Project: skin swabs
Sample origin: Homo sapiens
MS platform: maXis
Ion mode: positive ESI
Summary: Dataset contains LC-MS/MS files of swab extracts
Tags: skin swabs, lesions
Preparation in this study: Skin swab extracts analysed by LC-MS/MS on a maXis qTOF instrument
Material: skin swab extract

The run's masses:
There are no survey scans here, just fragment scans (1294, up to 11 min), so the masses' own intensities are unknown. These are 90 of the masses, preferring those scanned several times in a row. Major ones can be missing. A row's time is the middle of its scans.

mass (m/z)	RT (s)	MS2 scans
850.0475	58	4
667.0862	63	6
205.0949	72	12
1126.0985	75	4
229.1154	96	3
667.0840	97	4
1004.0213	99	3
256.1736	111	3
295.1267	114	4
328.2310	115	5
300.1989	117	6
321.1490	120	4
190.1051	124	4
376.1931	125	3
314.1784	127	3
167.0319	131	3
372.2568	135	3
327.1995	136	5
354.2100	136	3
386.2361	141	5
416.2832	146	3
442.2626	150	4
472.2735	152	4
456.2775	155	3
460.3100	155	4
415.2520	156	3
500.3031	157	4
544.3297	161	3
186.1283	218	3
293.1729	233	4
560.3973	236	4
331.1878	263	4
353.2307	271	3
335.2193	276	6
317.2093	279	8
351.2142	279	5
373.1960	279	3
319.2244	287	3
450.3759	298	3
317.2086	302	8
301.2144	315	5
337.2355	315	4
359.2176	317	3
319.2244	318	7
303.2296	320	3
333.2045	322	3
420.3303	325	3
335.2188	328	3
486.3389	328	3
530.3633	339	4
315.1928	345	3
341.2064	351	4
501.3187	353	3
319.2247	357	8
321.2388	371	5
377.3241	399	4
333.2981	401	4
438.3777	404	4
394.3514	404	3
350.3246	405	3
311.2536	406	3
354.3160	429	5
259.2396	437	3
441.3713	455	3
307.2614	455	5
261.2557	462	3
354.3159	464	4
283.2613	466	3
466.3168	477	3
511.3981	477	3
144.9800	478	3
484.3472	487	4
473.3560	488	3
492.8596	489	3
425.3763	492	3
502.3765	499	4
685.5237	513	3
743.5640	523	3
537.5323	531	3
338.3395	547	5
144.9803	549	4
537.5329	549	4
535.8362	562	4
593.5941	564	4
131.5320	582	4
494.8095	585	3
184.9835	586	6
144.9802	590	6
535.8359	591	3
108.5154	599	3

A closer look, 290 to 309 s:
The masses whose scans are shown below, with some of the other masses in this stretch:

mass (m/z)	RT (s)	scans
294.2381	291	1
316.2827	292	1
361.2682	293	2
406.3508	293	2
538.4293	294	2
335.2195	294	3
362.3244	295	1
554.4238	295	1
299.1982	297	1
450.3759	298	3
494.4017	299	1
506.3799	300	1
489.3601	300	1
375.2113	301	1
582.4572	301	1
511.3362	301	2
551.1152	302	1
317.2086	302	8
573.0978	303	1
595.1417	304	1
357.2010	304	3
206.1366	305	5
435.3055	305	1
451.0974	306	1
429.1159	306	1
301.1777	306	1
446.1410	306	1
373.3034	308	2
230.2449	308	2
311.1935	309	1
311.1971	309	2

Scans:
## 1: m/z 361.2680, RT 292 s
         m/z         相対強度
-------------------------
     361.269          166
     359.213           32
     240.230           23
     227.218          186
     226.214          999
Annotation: Likely formula C18H36N2O5 ([M+H]+, ion C18H37N2O5+). Estimated probability 0.72.
Structure candidates for C18H36N2O5 [M+H]+, most likely first: CCCCCCCCCCCC(=O)NCCN(CC(=O)O)C(O)CO (0.45) | CCCCCCCCCCCC(=O)NCC[N+]([O-])(CCO)CC(=O)O (in silico) (0.04) | not listed (0.51)

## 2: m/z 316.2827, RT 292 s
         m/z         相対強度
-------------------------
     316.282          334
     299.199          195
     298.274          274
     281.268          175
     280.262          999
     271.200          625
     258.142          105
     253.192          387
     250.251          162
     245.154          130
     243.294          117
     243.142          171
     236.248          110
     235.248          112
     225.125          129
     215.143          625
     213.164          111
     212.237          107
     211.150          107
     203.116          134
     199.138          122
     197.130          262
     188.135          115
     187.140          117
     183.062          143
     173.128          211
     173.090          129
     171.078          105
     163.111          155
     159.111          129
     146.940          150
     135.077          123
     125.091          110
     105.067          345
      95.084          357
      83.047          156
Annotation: Ion formula probably C18H38NO3+. A better scan would help confirm this. Some main peaks are unassigned, so the spectrum may be mixed.

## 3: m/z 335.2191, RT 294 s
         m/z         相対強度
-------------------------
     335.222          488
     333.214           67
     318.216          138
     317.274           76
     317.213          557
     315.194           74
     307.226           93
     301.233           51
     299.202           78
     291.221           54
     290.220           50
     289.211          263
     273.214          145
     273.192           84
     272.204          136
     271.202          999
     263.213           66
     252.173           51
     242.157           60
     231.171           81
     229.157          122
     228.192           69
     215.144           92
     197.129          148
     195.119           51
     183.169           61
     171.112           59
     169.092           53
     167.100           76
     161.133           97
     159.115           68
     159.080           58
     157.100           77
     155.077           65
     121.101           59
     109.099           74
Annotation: Likely formula C20H30O4 ([M+H]+, ion C20H31O4+).

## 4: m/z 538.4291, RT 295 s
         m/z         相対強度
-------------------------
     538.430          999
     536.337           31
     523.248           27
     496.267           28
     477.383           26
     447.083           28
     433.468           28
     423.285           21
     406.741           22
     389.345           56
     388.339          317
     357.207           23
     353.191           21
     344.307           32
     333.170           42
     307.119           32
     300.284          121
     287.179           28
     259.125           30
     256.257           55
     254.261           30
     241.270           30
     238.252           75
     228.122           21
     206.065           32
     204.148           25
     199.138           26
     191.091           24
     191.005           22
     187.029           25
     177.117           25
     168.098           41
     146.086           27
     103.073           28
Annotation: Tentatively CCCCCCCCCCCCN(CCOCCOCCOCCO)CCOCCOCCOCCO or a related isomer (C28H59NO8, [M+H]+). A better scan would help confirm this. Estimated probability 0.69.

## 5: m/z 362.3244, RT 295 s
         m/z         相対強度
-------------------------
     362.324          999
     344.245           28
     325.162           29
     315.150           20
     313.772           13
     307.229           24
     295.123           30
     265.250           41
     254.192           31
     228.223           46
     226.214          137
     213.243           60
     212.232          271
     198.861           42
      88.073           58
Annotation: Ion formula probably C20H44NO4+. A better scan would help confirm this.

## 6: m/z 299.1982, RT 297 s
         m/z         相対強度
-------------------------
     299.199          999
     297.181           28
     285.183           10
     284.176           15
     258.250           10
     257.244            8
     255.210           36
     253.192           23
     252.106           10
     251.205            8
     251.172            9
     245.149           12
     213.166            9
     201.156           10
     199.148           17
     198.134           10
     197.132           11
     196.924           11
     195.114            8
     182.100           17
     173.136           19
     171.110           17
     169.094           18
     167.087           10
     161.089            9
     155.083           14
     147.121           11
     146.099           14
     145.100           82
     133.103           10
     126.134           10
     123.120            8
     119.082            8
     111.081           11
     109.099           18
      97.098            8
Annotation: Ion formula probably C20H27O2+.

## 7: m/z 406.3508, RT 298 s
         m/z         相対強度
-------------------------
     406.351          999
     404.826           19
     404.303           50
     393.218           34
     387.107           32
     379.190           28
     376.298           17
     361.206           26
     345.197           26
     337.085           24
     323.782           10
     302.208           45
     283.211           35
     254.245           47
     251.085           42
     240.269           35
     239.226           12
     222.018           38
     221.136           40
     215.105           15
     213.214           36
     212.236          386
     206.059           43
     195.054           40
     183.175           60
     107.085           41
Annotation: Likely formula C22H47NO5 ([M+H]+, ion C22H48NO5+). A better scan would help confirm this. Estimated probability 0.84.
Structure candidates for C22H47NO5 [M+H]+, most likely first: CCCCCCCCCCCCNCCOCCOCCOCCOCCO (in silico) (0.19) | not listed (0.81)

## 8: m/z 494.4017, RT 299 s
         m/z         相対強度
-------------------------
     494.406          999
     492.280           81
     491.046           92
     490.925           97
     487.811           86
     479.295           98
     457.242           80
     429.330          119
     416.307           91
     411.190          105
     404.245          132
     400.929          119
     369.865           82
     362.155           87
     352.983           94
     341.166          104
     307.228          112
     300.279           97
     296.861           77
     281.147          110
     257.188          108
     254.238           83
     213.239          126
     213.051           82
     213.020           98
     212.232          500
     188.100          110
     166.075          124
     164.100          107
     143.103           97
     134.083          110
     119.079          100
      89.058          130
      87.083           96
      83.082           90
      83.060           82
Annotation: Ion formula probably C26H56NO7+. A better scan would help confirm this.

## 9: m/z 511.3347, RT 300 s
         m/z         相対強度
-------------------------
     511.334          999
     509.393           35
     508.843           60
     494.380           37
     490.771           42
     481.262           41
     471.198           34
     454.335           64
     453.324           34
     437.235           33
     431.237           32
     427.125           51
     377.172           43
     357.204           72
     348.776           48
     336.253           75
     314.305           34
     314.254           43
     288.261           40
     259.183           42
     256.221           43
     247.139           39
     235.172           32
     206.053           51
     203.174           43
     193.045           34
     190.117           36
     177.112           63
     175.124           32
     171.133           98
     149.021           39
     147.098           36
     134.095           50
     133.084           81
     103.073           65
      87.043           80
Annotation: Ion formula probably C30H48NaO5+. This ion alone may not settle the call.

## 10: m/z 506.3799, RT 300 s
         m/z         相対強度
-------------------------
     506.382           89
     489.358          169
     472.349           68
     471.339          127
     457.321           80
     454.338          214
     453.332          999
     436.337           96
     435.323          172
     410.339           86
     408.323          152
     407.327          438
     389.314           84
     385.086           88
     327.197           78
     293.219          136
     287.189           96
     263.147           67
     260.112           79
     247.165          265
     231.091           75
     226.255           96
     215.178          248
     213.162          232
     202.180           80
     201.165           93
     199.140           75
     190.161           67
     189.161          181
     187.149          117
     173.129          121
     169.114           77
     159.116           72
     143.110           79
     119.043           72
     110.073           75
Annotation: Ion formula probably C30H52NO5+. A better scan would help confirm this. Estimated probability 0.83.
Structure candidates for C30H48O5 [M+NH4]+, most likely first: Asiatic Acid, CC1CCC2(C(=O)O)CCC3(C)C(=CCC4C5(C)CC(O)C(O)C(C)(CO)C5CCC43C)C2C1C (0.18) | CC1(CO)CCC2(C(=O)OO)CCC3(C)C(=CCC4C5(C)CCC(O)C(C)(C)C5CCC43C)C2C1 (0.06) | not listed (0.76)

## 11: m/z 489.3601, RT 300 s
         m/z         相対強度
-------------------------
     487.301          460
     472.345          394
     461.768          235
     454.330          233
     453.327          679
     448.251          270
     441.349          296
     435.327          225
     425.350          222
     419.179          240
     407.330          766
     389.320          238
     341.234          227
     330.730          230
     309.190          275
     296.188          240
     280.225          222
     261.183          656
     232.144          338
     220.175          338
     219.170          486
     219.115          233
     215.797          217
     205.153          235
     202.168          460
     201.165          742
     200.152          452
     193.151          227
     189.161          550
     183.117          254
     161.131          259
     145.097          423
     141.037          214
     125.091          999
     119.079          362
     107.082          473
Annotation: Ion formula probably C30H49O5+. A better scan would help confirm this. Some main peaks are unassigned, so the spectrum may be mixed.

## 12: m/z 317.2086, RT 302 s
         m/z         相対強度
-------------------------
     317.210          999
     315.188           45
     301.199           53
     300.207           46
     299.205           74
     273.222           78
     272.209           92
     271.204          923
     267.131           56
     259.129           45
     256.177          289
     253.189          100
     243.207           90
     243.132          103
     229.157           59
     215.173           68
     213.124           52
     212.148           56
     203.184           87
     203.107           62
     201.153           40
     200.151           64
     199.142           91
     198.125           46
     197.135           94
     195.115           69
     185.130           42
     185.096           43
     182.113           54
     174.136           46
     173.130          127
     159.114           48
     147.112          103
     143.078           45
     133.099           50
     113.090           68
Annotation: Ion formula probably C20H29O3+. Estimated probability 0.71.

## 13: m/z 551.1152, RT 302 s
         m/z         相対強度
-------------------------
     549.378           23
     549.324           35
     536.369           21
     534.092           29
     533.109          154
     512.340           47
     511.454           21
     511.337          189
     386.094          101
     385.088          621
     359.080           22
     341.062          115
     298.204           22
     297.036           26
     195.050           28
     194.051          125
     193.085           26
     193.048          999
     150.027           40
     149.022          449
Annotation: Likely formula C28H22O12 ([M+H]+, ion C28H23O12+). Estimated probability 0.74.
Structure candidates for C28H22O12 [M+H]+, most likely first: O=C(O)c1ccc(C(=O)OCCOC(=O)c2ccc(C(=O)OCCOC(=O)c3ccc(C(=O)O)cc3)cc2)cc1 (0.43) | not listed (0.57)

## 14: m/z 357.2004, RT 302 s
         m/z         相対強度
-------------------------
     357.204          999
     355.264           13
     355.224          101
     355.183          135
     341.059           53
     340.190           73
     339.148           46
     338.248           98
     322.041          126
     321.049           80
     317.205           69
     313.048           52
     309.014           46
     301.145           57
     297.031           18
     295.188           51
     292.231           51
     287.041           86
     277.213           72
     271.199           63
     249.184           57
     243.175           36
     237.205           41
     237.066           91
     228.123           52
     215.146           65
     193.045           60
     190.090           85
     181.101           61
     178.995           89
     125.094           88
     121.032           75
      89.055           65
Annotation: Ion formula probably C20H30NaO4+. A better scan would help confirm this.

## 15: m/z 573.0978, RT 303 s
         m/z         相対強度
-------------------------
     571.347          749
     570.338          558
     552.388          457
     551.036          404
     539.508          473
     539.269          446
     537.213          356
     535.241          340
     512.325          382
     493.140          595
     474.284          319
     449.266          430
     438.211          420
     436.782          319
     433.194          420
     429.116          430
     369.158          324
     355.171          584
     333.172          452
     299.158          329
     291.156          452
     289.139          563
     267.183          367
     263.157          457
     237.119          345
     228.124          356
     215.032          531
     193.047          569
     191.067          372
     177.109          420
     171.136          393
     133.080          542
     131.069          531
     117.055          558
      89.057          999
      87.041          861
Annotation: Elutes with scan 13, and the two masses fit one molecule, C28H22O12, as [M+H]+ there and [M+Na]+ here. The ion is then C28H22NaO12+.

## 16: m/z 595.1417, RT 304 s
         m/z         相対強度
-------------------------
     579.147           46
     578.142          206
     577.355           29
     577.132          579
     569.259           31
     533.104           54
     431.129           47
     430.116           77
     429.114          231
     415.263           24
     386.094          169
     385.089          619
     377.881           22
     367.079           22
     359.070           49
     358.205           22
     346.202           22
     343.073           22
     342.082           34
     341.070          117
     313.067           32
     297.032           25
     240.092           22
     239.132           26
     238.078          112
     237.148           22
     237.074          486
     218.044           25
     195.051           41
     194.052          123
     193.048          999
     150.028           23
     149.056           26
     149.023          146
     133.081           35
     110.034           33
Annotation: [M+H]+ of C30H26O13; best candidate, uncertain: O=C(O)c1ccc(C(=O)OCCOC(=O)c2ccc(C(=O)OCCOC(=O)c3ccc(C(=O)OCCO)cc3)cc2)cc1. Estimated probability 0.60.
Structure candidates for C30H26O13 [M+H]+, most likely first: O=C(O)c1ccc(C(=O)OCCOC(=O)c2ccc(C(=O)OCCOC(=O)c3ccc(C(=O)OCCO)cc3)cc2)cc1 (0.60) | not listed (0.40)

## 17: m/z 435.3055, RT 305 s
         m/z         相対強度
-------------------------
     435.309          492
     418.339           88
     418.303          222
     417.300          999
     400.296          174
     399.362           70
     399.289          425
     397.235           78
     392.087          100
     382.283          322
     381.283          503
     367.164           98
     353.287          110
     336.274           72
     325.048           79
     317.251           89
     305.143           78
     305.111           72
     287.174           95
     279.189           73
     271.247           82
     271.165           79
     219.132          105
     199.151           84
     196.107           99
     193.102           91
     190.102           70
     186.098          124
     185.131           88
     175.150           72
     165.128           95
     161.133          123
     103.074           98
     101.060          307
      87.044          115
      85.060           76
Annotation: Ion formula probably C26H43O5+. A better scan would help confirm this. Estimated probability 0.90.

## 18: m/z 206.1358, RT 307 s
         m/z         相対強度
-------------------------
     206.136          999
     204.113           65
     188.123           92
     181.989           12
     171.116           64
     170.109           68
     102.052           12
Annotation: Ion formula C9H20NO4+; adduct and structure open. A better scan would help confirm this.

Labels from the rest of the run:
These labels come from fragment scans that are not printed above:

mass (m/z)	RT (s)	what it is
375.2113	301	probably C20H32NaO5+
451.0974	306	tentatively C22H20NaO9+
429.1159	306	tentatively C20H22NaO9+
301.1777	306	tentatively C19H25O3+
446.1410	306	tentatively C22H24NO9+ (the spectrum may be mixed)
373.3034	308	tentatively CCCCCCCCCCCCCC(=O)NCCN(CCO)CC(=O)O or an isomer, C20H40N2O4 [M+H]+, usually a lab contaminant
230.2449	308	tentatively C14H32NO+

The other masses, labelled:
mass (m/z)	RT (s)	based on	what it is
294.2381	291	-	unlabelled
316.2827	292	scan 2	tentatively C18H38NO3+ (the spectrum may be mixed)
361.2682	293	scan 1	probably C18H36N2O5 [M+H]+
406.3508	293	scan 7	probably C22H47NO5 [M+H]+, in a PEG-type series, so probably a contaminant
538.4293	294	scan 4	tentatively CCCCCCCCCCCCN(CCOCCOCCOCCO)CCOCCOCCOCCO or an isomer, C28H59NO8 [M+H]+, usually a lab contaminant
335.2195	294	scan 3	probably C20H30O4 [M+H]+
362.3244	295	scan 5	tentatively C20H44NO4+, in a PEG-type series, so probably a contaminant
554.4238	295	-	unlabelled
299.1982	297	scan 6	tentatively C20H27O2+
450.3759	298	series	likely an ethoxylated polymer, in a series 44.026 Da apart in neutral mass
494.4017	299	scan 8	tentatively C26H56NO7+, in a PEG-type series, so probably a contaminant
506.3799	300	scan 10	tentatively C30H52NO5+
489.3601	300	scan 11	tentatively C30H49O5+ (the spectrum may be mixed)
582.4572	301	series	likely an ethoxylated polymer, in a series 44.026 Da apart in neutral mass
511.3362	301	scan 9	tentatively C30H48NaO5+
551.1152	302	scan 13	probably C28H22O12 [M+H]+
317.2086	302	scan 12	tentatively C20H29O3+
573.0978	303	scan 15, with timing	probably [M+Na]+ of the molecule that gives 551.1152 (C28H22O12)
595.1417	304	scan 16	tentatively O=C(O)c1ccc(C(=O)OCCOC(=O)c2ccc(C(=O)OCCOC(=O)c3ccc(C(=O)OCCO)cc3)cc2)cc1, C30H26O13 [M+H]+, usually a lab contaminant
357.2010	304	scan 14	tentatively C20H30NaO4+
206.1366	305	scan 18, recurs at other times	probably C9H20NO4+ (perhaps background, or a peak's tail)
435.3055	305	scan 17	tentatively C26H43O5+
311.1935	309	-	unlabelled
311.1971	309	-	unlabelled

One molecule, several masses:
- At 302 s, 2 masses probably come from one molecule, C28H22O12: 551.1152 [M+H]+ and 573.0978 [M+Na]+.